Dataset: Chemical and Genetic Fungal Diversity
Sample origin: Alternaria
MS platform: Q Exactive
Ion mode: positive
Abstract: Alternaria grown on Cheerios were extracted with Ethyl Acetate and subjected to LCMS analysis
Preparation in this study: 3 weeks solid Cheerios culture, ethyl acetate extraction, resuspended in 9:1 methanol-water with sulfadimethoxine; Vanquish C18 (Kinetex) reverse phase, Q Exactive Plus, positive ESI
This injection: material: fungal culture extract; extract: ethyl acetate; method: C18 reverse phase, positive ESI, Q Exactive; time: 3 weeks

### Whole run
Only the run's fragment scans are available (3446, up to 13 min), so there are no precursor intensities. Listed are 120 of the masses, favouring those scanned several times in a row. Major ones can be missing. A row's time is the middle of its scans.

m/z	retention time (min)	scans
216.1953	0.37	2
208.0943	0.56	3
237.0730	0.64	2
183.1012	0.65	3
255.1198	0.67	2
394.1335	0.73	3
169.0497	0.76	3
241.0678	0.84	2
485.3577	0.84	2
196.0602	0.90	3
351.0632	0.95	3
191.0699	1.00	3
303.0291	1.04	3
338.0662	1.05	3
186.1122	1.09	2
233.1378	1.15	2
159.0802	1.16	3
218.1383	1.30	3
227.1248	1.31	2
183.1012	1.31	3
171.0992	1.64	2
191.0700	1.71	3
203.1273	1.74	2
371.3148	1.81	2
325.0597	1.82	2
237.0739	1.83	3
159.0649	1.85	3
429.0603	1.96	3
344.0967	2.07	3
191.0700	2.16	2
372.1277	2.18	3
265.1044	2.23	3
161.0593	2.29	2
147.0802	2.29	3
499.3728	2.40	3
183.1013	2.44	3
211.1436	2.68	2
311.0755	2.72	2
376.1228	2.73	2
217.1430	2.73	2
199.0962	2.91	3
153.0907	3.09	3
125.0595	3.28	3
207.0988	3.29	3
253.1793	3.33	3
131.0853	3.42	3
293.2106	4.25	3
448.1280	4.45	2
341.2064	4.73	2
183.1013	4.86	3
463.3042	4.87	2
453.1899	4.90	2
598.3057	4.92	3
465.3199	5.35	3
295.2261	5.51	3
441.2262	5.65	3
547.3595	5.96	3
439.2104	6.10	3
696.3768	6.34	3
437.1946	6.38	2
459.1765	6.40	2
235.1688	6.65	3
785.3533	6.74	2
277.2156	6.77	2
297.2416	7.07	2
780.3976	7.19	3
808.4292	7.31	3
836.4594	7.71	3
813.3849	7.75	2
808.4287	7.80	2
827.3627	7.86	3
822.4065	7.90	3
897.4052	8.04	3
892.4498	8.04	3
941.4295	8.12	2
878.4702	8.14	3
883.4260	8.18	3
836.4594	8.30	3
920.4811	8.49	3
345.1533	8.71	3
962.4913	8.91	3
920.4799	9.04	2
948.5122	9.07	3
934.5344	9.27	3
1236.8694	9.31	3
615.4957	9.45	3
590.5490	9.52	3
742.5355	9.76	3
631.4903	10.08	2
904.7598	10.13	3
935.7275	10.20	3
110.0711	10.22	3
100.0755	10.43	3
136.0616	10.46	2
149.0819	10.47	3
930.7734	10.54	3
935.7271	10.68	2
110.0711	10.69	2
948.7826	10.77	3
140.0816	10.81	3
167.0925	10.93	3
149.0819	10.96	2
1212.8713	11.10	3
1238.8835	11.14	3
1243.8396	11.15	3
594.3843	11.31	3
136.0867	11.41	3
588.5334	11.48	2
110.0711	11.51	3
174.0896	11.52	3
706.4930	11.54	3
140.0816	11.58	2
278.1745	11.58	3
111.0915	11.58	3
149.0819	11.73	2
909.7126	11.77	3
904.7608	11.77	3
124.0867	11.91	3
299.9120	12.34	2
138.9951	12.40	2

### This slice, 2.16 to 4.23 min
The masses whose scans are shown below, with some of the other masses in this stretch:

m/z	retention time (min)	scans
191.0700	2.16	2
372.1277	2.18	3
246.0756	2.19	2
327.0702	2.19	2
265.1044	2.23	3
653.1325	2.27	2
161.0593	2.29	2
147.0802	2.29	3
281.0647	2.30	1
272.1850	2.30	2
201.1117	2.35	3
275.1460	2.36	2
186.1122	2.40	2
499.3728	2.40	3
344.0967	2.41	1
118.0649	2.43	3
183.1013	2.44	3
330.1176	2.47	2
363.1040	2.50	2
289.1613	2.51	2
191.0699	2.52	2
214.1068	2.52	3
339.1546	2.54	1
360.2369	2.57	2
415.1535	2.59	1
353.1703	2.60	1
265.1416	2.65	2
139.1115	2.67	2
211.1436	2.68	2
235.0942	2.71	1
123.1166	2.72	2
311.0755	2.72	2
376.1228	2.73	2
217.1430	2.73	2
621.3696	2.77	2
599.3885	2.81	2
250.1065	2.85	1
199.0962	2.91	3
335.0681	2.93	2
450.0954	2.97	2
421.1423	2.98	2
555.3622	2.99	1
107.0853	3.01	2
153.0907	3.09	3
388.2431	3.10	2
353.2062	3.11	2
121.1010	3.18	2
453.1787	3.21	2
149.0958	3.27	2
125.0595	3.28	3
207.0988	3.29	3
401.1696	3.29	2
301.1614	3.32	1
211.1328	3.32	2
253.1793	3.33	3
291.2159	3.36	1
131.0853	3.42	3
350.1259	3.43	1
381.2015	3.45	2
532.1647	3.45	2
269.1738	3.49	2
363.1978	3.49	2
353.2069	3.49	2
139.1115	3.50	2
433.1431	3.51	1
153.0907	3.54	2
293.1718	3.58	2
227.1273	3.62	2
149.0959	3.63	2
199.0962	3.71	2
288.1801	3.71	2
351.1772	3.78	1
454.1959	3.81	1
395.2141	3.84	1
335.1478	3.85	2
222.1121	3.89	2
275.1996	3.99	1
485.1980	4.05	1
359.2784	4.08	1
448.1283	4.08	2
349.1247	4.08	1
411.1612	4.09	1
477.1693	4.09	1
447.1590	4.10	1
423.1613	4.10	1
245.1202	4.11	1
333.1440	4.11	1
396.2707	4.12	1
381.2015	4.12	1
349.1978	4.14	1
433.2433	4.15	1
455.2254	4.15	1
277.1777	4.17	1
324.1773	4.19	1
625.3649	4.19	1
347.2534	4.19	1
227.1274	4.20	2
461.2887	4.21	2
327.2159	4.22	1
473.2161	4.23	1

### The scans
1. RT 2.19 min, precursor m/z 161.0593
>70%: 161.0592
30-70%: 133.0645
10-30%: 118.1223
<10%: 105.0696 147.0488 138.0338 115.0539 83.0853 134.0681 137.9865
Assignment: Composition C10H9O2+; not identified further. Confidence 1.00.
Peaks: 105.0696 C8H9+ loss of C2O2 | 115.0539 C9H7+ loss of CH2O2 | 133.0645 C9H9O+ loss of CO | 161.0592 C10H9O2+ (precursor)

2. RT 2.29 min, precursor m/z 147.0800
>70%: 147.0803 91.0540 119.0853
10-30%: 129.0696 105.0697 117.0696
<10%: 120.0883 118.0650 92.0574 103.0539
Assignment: Composition C10H11O+; not identified further. Confidence 1.00.
Peaks: 91.0540 C7H7+ loss of C3H4O | 103.0539 C8H7+ loss of C2H4O | 105.0697 C8H9+ loss of C2H2O | 117.0696 C9H9+ loss of CH2O | 119.0853 C9H11+ loss of CO | 129.0696 C10H9+ loss of H2O | 147.0803 C10H11O+ (precursor)

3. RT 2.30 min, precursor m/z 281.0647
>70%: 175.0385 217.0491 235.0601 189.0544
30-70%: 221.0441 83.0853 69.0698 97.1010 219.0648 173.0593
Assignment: Composition C13H13O7+; not identified further. Confidence 1.00.
Peaks: 69.0698 C5H9+ | 173.0593 C11H9O2+ loss of C2H4O5 | 175.0385 C10H7O3+ loss of C3H6O4 | 189.0544 C11H9O3+ loss of C2H4O4 | 217.0491 C12H9O4+ loss of CH2O2 + H2O | 219.0648 C12H11O4+ loss of CH2O3 | 221.0441 C11H9O5+ loss of C2H4O2 | 235.0601 C12H11O5+ loss of CH2O2

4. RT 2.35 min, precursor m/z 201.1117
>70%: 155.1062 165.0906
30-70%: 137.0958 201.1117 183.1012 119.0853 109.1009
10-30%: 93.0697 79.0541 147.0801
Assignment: Level 3: related to the [M+H-H2O]+ ion of Sebacic acid, O=C(O)CCCCCCCCC(=O)O, with +O (+15.9949 Da). Ion formula C10H17O4+. The link is tentative.
Peaks: 79.0541 C6H7+ loss of C4H10O4 | 93.0697 C7H9+ loss of C3H8O4 | 119.0853 C9H11+ | 137.0958 C9H13O+ loss of CH2O2 + H2O | 147.0801 C10H11O+ loss of 3 H2O | 155.1062 C9H15O2+ loss of CH2O2 | 165.0906 C10H13O2+ loss of 2 H2O | 183.1012 C10H15O3+ loss of H2O | 201.1117 C10H17O4+ (precursor)

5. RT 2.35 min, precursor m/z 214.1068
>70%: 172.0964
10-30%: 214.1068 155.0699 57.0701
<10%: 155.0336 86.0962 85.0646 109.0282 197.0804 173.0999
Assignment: Composition C10H16NO4+; not identified further. Confidence 1.00.
Peaks: 57.0701 C4H9+ loss of C6H7NO4 | 85.0646 C5H9O+ loss of C5H7NO3 | 86.0962 C5H12N+ loss of C5H4O4 | 109.0282 C6H5O2+ loss of C4H11NO2 | 155.0336 C7H7O4+ loss of C3H9N | 155.0699 C8H11O3+ loss of C2H5NO | 172.0964 C8H14NO3+ loss of C2H2O | 197.0804 C10H13O4+ loss of NH3 | 214.1068 C10H16NO4+ (precursor)

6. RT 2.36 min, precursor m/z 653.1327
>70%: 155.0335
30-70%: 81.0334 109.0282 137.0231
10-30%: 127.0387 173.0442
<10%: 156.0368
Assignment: Formula C28H28O18 ([M+H]+), rings plus double bonds: 15. No structure assigned.
Peaks: 81.0334 C5H5O+ | 109.0282 C6H5O2+ | 127.0387 C6H7O3+ | 137.0231 C7H5O3+ | 155.0335 C7H7O4+ | 173.0442 C7H9O5+

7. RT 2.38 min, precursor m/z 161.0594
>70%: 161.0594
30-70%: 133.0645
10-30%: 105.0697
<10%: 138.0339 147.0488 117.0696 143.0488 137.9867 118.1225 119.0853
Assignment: Composition C10H9O2+; not identified further. Confidence 1.00.
Peaks: 105.0697 C8H9+ loss of C2O2 | 117.0696 C9H9+ loss of CO2 | 133.0645 C9H9O+ loss of CO | 143.0488 C10H7O+ loss of H2O | 161.0594 C10H9O2+ (precursor)

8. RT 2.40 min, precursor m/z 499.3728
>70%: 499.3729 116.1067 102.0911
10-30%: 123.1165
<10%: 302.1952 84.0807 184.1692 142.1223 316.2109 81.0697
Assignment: Likely formula C27H50N2O6 ([M+H]+, ion C27H51N2O6+). Confidence 0.97.
Peaks: 81.0697 C6H9+ | 84.0807 C5H10N+ | 102.0911 C5H12NO+ | 116.1067 C6H14NO+ | 123.1165 C9H15+ | 142.1223 C8H16NO+ | 184.1692 C11H22NO+ | 302.1952 C15H28NO5+ loss of C12H23NO | 316.2109 C16H30NO5+ loss of C11H21NO | 499.3729 C27H51N2O6+ (precursor)

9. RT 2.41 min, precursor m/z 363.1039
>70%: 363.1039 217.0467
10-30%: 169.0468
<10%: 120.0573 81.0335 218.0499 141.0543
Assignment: Likely formula C16H20O8 ([M+Na]+, ion C16H20NaO8+). Confidence 0.99.
Peaks: 81.0335 C5H5O+ | 141.0543 C7H9O3+ | 169.0468 C6H10NaO4+ loss of C10H10O4 | 217.0467 C10H10NaO4+ loss of C6H10O4 | 363.1039 C16H20NaO8+ (precursor)

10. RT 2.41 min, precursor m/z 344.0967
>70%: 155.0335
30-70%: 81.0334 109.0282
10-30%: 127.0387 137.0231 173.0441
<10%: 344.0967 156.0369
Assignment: Composition C14H18NO9+; not identified further. Confidence 0.98.
Peaks: 81.0334 C5H5O+ | 109.0282 C6H5O2+ | 127.0387 C6H7O3+ | 137.0231 C7H5O3+ | 155.0335 C7H7O4+ loss of C7H11NO5 | 173.0441 C7H9O5+ loss of C7H9NO4 | 344.0967 C14H18NO9+ (precursor)

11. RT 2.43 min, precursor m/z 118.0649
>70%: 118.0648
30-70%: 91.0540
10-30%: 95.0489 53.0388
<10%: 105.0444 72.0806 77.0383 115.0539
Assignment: Composition C8H8N+; not identified further. Confidence 1.00.
Peaks: 53.0388 C4H5+ loss of C4H3N | 77.0383 C6H5+ loss of C2H3N | 91.0540 C7H7+ loss of HCN | 118.0648 C8H8N+ (precursor)

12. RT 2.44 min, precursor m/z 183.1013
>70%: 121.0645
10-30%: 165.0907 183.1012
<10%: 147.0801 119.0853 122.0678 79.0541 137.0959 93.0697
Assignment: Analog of 3-phenyllactic acid (O=C(O)C(O)Cc1ccccc1); mass difference +16.0313, +CH4. Ion C10H15O3+, neutral C10H14O3. The formula is firmer than the structure.
Peaks: 79.0541 C6H7+ loss of C4H8O3 | 93.0697 C7H9+ loss of C3H6O3 | 119.0853 C9H11+ loss of CH2O2 + H2O | 121.0645 C8H9O+ loss of C2H6O2 | 137.0959 C9H13O+ loss of CH2O2 | 147.0801 C10H11O+ loss of 2 H2O | 165.0907 C10H13O2+ loss of H2O | 183.1012 C10H15O3+ (precursor)

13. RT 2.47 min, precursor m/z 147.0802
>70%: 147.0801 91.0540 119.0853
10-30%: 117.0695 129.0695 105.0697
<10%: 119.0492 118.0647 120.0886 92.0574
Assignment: Composition C10H11O+; not identified further. Confidence 1.00.
Peaks: 91.0540 C7H7+ loss of C3H4O | 105.0697 C8H9+ loss of C2H2O | 117.0695 C9H9+ loss of CH2O | 119.0492 C8H7O+ loss of C2H4 | 119.0853 C9H11+ loss of CO | 129.0695 C10H9+ loss of H2O | 147.0801 C10H11O+ (precursor)

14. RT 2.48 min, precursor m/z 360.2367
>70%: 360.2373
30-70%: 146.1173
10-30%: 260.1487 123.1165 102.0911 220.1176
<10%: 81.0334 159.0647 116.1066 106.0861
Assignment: Likely formula C18H33NO6 ([M+H]+, ion C18H34NO6+). Confidence 0.95. Likely class: Fatty Acyls.
Candidates for C18H33NO6 [M+H]+, with the chance of each: COC(=O)CCC(=O)OCCOCCN1C(C)(C)CC(O)CC1(C)C (in silico): 0.13 | COC(=O)CCC(=O)OC1CC(C)(C)N(OCC(C)(C)O)C(C)(C)C1: 0.07 | not listed: 0.80
Peaks: 81.0334 C5H5O+ | 102.0911 C5H12NO+ | 106.0861 C4H12NO2+ | 116.1066 C6H14NO+ | 123.1165 C9H15+ | 146.1173 C7H16NO2+ | 159.0647 C7H11O4+ | 220.1176 C9H18NO5+ loss of C9H16O | 260.1487 C12H22NO5+ loss of C6H12O | 360.2373 C18H34NO6+ (precursor)

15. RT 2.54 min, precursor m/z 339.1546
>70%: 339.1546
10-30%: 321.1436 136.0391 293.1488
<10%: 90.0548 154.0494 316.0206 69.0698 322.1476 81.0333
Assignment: Composition C16H23N2O6+; not identified further. Confidence 0.90.
Peaks: 69.0698 C5H9+ | 81.0333 C5H5O+ | 90.0548 C3H8NO2+ | 136.0391 C7H6NO2+ | 154.0494 C7H8NO3+ loss of C9H15NO3 | 293.1488 C15H21N2O4+ loss of CH2O2 | 321.1436 C16H21N2O5+ loss of H2O | 339.1546 C16H23N2O6+ (precursor)

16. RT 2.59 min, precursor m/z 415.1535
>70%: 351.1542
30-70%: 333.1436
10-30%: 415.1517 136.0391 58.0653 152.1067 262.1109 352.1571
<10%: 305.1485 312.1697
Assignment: Small ions: 152.1067 C9H14NO+, 58.0653 C3H8N+.

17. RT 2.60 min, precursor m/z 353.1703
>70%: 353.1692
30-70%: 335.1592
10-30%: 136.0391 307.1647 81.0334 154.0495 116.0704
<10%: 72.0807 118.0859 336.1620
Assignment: C17H25N2O6+ fits the precursor's mass; [M+H]+ of C17H24N2O6. Structure not assigned.
Peaks: 72.0807 C4H10N+ | 81.0334 C5H5O+ | 116.0704 C5H10NO2+ | 118.0859 C5H12NO2+ | 136.0391 C7H6NO2+ | 154.0495 C7H8NO3+ loss of C10H17NO3 | 307.1647 C16H23N2O4+ loss of CH2O2 | 335.1592 C17H23N2O5+ loss of H2O | 353.1692 C17H25N2O6+ (precursor)

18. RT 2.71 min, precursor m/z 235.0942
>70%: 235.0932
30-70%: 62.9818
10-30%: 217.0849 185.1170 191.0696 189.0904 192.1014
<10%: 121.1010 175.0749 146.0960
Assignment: Tentative composition C11H16NaO4+. This ion alone may not settle the call.

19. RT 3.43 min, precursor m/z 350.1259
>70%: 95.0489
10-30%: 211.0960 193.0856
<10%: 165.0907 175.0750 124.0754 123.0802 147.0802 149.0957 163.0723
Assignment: Tentative composition C17H21ClN3O3+. Confidence 0.59.
Peaks: 95.0489 C6H7O+ | 123.0802 C8H11O+ | 124.0754 C7H10NO+ | 147.0802 C10H11O+ | 149.0957 C10H13O+ | 165.0907 C10H13O2+ loss of C7H8ClN3O | 175.0750 C11H11O2+ loss of C6H10ClN3O | 193.0856 C11H13O3+ loss of C6H8ClN3

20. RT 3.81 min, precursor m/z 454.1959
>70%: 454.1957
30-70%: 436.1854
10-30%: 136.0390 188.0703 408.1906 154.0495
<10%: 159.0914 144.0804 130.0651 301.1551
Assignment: Likely formula C24H27N3O6 ([M+H]+, ion C24H28N3O6+). Confidence 0.70.
Peaks: 130.0651 C9H8N+ | 136.0390 C7H6NO2+ | 144.0804 C10H10N+ | 154.0495 C7H8NO3+ | 159.0914 C10H11N2+ | 188.0703 C11H10NO2+ | 408.1906 C23H26N3O4+ loss of CH2O2 | 436.1854 C24H26N3O5+ loss of H2O | 454.1957 C24H28N3O6+ (precursor)

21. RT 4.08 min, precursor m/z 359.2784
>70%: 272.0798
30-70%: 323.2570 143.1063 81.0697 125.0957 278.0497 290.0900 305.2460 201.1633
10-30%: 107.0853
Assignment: Likely formula C20H38O5 ([M+H]+, ion C20H39O5+). Confidence 0.76.
Peaks: 81.0697 C6H9+ | 107.0853 C8H11+ | 125.0957 C8H13O+ | 143.1063 C8H15O2+ | 305.2460 C20H33O2+ loss of 3 H2O | 323.2570 C20H35O3+ loss of 2 H2O

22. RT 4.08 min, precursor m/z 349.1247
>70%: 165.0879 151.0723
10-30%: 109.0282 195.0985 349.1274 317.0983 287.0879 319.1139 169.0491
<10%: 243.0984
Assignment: Tentative composition C16H22NaO7+. This ion alone may not settle the call. Confidence 0.68.
Peaks: 109.0282 C6H5O2+ | 151.0723 C7H12NaO2+ loss of C9H10O5 | 165.0879 C8H14NaO2+ loss of C8H8O5 | 169.0491 C8H9O4+ loss of C8H13NaO3 | 195.0985 C9H16NaO3+ loss of C7H6O4 | 243.0984 C13H16NaO3+ loss of C3H6O4 | 287.0879 C14H16NaO5+ loss of C2H6O2 | 317.0983 C15H18NaO6+ loss of CH4O | 319.1139 C15H20NaO6+ loss of CH2O | 349.1274 C16H22NaO7+ (precursor)

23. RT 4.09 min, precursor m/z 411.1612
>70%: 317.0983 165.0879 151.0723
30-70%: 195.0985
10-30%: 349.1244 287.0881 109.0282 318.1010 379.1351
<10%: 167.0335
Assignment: Tentative composition C18H28NaO9+. This ion alone may not settle the call. Confidence 0.52.
Peaks: 109.0282 C6H5O2+ | 151.0723 C7H12NaO2+ | 165.0879 C8H14NaO2+ | 167.0335 C8H7O4+ | 195.0985 C9H16NaO3+ | 349.1244 C16H22NaO7+ loss of C2H6O2 | 379.1351 C17H24NaO8+ loss of CH4O

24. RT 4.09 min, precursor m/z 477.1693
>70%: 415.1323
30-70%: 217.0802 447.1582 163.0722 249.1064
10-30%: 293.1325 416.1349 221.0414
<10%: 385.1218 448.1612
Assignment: Losses from the precursor: CH2O to 447.1582.

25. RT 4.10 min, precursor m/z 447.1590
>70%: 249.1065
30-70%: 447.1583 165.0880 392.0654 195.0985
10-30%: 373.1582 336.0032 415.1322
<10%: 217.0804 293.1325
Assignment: Losses from the precursor: CH4O to 415.1322, C2H2O3 to 373.1582.

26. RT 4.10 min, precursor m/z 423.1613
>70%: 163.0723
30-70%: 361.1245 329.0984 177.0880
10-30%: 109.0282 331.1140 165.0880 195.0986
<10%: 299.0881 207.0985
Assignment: Small ions: 109.0282 C6H5O2+. Ranked ion formulas (unconfirmed): C19H28NaO9+, score 0.40.

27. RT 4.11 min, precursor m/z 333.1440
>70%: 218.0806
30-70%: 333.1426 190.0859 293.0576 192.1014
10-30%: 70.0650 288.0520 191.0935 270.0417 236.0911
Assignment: Probably not a sample metabolite as such: calcium adduct ion, CaC11H25N4O5+. Confidence 0.56.

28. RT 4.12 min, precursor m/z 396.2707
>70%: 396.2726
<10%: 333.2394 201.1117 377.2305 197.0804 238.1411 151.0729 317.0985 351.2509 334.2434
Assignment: Likely formula C20H39NO5 ([M+Na]+, ion C20H39NNaO5+). This ion alone may not settle the call. Confidence 0.82.
Peaks: 151.0729 C7H12NaO2+ | 197.0804 C10H13O4+ | 201.1117 C10H17O4+ loss of C10H22NNaO | 238.1411 C11H21NNaO3+ loss of C9H18O2 | 333.2394 C19H34NaO3+ loss of CH5NO2 | 351.2509 C19H36NaO4+ loss of CH3NO | 396.2726 C20H39NNaO5+ (precursor)

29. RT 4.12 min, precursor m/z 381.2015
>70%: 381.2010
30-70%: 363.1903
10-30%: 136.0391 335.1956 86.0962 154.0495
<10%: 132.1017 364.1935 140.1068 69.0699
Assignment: Tentative composition C19H29N2O6+. This scan alone may not settle the call. Confidence 0.71.
Peaks: 69.0699 C5H9+ | 86.0962 C5H12N+ | 132.1017 C6H14NO2+ | 136.0391 C7H6NO2+ | 140.1068 C8H14NO+ | 154.0495 C7H8NO3+ | 335.1956 C18H27N2O4+ loss of CH2O2 | 363.1903 C19H27N2O5+ loss of H2O | 381.2010 C19H29N2O6+ (precursor)

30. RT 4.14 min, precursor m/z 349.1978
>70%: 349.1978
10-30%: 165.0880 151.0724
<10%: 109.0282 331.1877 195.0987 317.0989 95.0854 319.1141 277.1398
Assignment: Likely formula C18H30O5 ([M+Na]+, ion C18H30NaO5+). This scan alone may not settle the call. Confidence 0.90.
Candidates for C18H30O5 [M+Na]+, with the chance of each: 2,3-dinor-15-F2t-IsoP, CCCCCC(O)C=CC1C(O)CC(O)C1CC=CCC(=O)O: 0.07 | 16-D1c-PhytoP, CCC(O)C=CC1C(=O)CC(O)C1CCCCCCCC(=O)O: 0.03 | not listed: 0.90
Peaks: 95.0854 C7H11+ | 109.0282 C6H5O2+ | 151.0724 C7H12NaO2+ loss of C11H18O3 | 165.0880 C8H14NaO2+ loss of C10H16O3 | 195.0987 C9H16NaO3+ loss of C9H14O2 | 277.1398 C14H22NaO4+ loss of C4H8O | 331.1877 C18H28NaO4+ loss of H2O | 349.1978 C18H30NaO5+ (precursor)

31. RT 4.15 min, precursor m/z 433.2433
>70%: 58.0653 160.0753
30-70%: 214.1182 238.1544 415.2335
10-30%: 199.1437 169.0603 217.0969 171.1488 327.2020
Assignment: [M+H]+ of C22H32N4O5; a weak lead is CC(C)CC1NC(=O)C(C)N(C)C(=O)CNC(=O)C(C(O)c2ccccc2)N(C)C1=O or something close to it. Confidence 0.66.
Peaks: 58.0653 C3H8N+ | 160.0753 C10H10NO+ | 169.0603 C7H9N2O3+ | 171.1488 C9H19N2O+ | 199.1437 C10H19N2O2+ | 214.1182 C9H16N3O3+ | 217.0969 C12H13N2O2+ | 238.1544 C12H20N3O2+ loss of C10H13NO3 | 327.2020 C15H27N4O4+ loss of C7H6O | 415.2335 C22H31N4O4+ loss of H2O

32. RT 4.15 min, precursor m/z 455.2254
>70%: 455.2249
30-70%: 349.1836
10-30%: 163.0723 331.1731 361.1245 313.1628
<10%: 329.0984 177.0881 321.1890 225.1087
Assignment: Comes out with scan 31, and together they fit one molecule, C22H32N4O5, as [M+H]+ there and [M+Na]+ here. The ion is then C22H32N4NaO5+.
Candidates for C22H32N4O5 [M+Na]+, with the chance of each: CC(C)CC1NC(=O)C(C)N(C)C(=O)CNC(=O)C(C(O)c2ccccc2)N(C)C1=O: 0.37 | not listed: 0.63
Peaks: 163.0723 C8H12NaO2+ | 177.0881 C9H14NaO2+ | 225.1087 C10H18NaO4+ | 313.1628 C15H22N4NaO2+ loss of C7H10O3 | 321.1890 C14H26N4NaO3+ loss of C8H6O2 | 329.0984 C14H16N3NaO5+• | 331.1731 C15H24N4NaO3+ loss of C7H8O2 | 349.1836 C15H26N4NaO4+ loss of C7H6O | 455.2249 C22H32N4NaO5+ (precursor)

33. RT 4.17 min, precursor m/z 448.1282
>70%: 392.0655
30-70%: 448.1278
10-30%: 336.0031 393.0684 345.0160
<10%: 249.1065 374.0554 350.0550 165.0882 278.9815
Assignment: Likely metal adduct ion. Confidence 0.50.

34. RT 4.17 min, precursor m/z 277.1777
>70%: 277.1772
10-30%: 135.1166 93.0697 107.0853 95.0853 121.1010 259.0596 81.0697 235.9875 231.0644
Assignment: Tentative composition C15H26NaO3+. Confidence 0.72.
Peaks: 81.0697 C6H9+ loss of C9H17NaO3 | 93.0697 C7H9+ loss of C8H17NaO3 | 95.0853 C7H11+ loss of C8H15NaO3 | 107.0853 C8H11+ loss of C7H15NaO3 | 121.1010 C9H13+ loss of C6H13NaO3 | 135.1166 C10H15+ loss of C5H11NaO3 | 277.1772 C15H26NaO3+ (precursor)

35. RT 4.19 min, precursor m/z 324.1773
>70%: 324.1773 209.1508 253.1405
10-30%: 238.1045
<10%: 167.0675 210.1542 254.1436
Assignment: Likely formula C15H27NO5 ([M+Na]+, ion C15H27NNaO5+). Confidence 0.84.
Candidates for C15H27NO5 [M+Na]+, with the chance of each: CC(NC(=O)C(C)C1CCC(CC(O)C(C)C)O1)C(=O)O (in silico): 0.06 | CCC(O)C(C)C1CCC(C(C)C(=O)NC(C)C(=O)O)O1 (in silico): 0.05 | not listed: 0.89
Peaks: 167.0675 C7H12NaO3+ loss of C8H15NO2 | 209.1508 C11H22NaO2+ loss of C4H5NO3 | 238.1045 C10H17NNaO4+ loss of C5H10O | 253.1405 C12H22NaO4+ loss of C3H5NO | 324.1773 C15H27NNaO5+ (precursor)

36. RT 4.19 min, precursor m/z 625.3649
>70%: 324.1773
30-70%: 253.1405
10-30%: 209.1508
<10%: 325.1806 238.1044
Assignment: Comes out with scan 35, and the two masses fit one molecule, C15H27NO5, as [M+Na]+ there and [2M+Na]+ here. That would make the ion C30H54N2NaO10+.
Peaks: 209.1508 C11H22NaO2+ | 238.1044 C10H17NNaO4+ | 253.1405 C12H22NaO4+ | 324.1773 C15H27NNaO5+

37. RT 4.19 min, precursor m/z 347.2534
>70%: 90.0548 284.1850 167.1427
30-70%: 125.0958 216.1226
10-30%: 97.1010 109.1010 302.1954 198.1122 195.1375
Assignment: Tentative composition C17H35N2O5+. This scan alone may not settle the call. Confidence 0.71.
Peaks: 90.0548 C3H8NO2+ | 97.1010 C7H13+ | 109.1010 C8H13+ | 125.0958 C8H13O+ | 167.1427 C11H19O+ loss of C6H16N2O4 | 216.1226 C10H18NO4+ loss of C7H17NO | 284.1850 C15H26NO4+ | 302.1954 C15H28NO5+ loss of C2H7N

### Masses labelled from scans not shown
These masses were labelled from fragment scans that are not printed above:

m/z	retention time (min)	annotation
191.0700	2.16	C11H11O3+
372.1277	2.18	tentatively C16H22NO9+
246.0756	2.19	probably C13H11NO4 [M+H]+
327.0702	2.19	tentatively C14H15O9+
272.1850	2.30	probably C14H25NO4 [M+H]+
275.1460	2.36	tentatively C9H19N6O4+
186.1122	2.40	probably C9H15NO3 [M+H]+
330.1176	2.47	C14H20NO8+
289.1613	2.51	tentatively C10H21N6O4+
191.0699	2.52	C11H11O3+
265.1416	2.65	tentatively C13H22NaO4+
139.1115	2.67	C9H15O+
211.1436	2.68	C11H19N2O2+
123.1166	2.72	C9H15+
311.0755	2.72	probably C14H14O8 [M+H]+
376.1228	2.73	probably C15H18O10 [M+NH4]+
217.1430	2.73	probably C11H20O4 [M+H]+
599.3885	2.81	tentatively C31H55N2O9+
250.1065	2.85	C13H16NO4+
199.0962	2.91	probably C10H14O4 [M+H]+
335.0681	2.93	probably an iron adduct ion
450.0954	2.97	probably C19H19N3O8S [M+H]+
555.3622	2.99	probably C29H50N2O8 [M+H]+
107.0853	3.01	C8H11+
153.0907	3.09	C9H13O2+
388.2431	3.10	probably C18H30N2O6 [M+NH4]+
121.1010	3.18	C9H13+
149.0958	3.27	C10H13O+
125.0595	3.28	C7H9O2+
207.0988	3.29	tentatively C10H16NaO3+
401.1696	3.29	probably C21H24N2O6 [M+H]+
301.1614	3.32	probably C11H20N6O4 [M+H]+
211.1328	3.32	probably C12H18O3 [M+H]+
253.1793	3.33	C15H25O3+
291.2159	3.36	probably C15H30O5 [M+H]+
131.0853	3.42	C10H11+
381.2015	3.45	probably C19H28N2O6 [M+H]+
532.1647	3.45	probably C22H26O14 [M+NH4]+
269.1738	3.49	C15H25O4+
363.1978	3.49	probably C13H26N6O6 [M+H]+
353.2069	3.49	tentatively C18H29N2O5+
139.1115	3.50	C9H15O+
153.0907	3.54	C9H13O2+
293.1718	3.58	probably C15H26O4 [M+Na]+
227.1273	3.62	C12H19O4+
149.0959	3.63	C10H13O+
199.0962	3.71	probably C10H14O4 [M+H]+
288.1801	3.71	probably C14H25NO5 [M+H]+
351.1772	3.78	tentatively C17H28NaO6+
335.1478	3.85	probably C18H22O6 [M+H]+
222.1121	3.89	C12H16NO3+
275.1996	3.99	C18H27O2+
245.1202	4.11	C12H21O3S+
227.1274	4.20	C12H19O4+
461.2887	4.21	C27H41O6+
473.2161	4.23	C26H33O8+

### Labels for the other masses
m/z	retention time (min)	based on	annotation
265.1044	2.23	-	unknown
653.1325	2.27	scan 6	probably C28H28O18 [M+H]+
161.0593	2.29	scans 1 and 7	C10H9O2+
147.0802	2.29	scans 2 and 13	C10H11O+
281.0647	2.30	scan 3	C13H13O7+
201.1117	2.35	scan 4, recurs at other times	C10H17O4+ (perhaps background, or a peak's tail)
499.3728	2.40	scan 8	probably C27H50N2O6 [M+H]+
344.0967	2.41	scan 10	C14H18NO9+
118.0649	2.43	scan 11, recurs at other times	C8H8N+ (perhaps background, or a peak's tail)
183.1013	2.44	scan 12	C10H15O3+
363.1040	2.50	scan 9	probably C16H20O8 [M+Na]+
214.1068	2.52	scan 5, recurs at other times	C10H16NO4+ (perhaps background, or a peak's tail)
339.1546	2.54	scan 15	C16H23N2O6+
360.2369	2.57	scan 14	probably C18H33NO6 [M+H]+
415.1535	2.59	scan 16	unknown
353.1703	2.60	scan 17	probably C17H24N2O6 [M+H]+
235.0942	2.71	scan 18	tentatively C11H16NaO4+
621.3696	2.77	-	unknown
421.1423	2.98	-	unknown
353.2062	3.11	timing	probably [M+H-H2O]+ of the molecule that gives 388.2431 (C18H30N2O6)
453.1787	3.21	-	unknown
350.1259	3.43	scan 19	tentatively C17H21ClN3O3+
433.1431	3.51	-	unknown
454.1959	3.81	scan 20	probably C24H27N3O6 [M+H]+
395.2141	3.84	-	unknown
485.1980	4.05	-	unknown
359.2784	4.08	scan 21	probably C20H38O5 [M+H]+
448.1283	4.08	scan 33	probably a metal adduct ion
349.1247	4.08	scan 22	tentatively C16H22NaO7+
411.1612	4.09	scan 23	tentatively C18H28NaO9+
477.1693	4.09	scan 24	unknown
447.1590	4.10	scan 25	unknown
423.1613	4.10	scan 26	unknown
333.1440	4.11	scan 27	probably a calcium adduct ion
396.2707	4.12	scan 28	probably C20H39NO5 [M+Na]+
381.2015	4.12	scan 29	tentatively C19H29N2O6+
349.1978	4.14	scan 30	probably C18H30O5 [M+Na]+
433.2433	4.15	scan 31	tentatively CC(C)CC1NC(=O)C(C)N(C)C(=O)CNC(=O)C(C(O)c2ccccc2)N(C)C1=O or an isomer, C22H32N4O5 [M+H]+
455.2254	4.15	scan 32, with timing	probably [M+Na]+ of the molecule that gives 433.2433 (C22H32N4O5)
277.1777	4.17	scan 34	tentatively C15H26NaO3+
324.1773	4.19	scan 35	probably C15H27NO5 [M+Na]+
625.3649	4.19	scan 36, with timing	probably [2M+Na]+ of the molecule that gives 324.1773 (C15H27NO5)
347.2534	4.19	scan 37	tentatively C17H35N2O5+
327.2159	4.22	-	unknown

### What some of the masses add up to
- At 3.10 min, 2 masses probably come from one molecule, C18H30N2O6: 388.2431 [M+NH4]+ and 353.2062 [M+H-H2O]+.
- At 4.15 min, 2 masses probably come from one molecule, tentatively CC(C)CC1NC(=O)C(C)N(C)C(=O)CNC(=O)C(C(O)c2ccccc2)N(C)C1=O or an isomer (C22H32N4O5): 433.2433 [M+H]+ and 455.2254 [M+Na]+.
- At 4.19 min, 2 masses probably come from one molecule, C15H27NO5: 324.1773 [M+Na]+ and 625.3649 [2M+Na]+.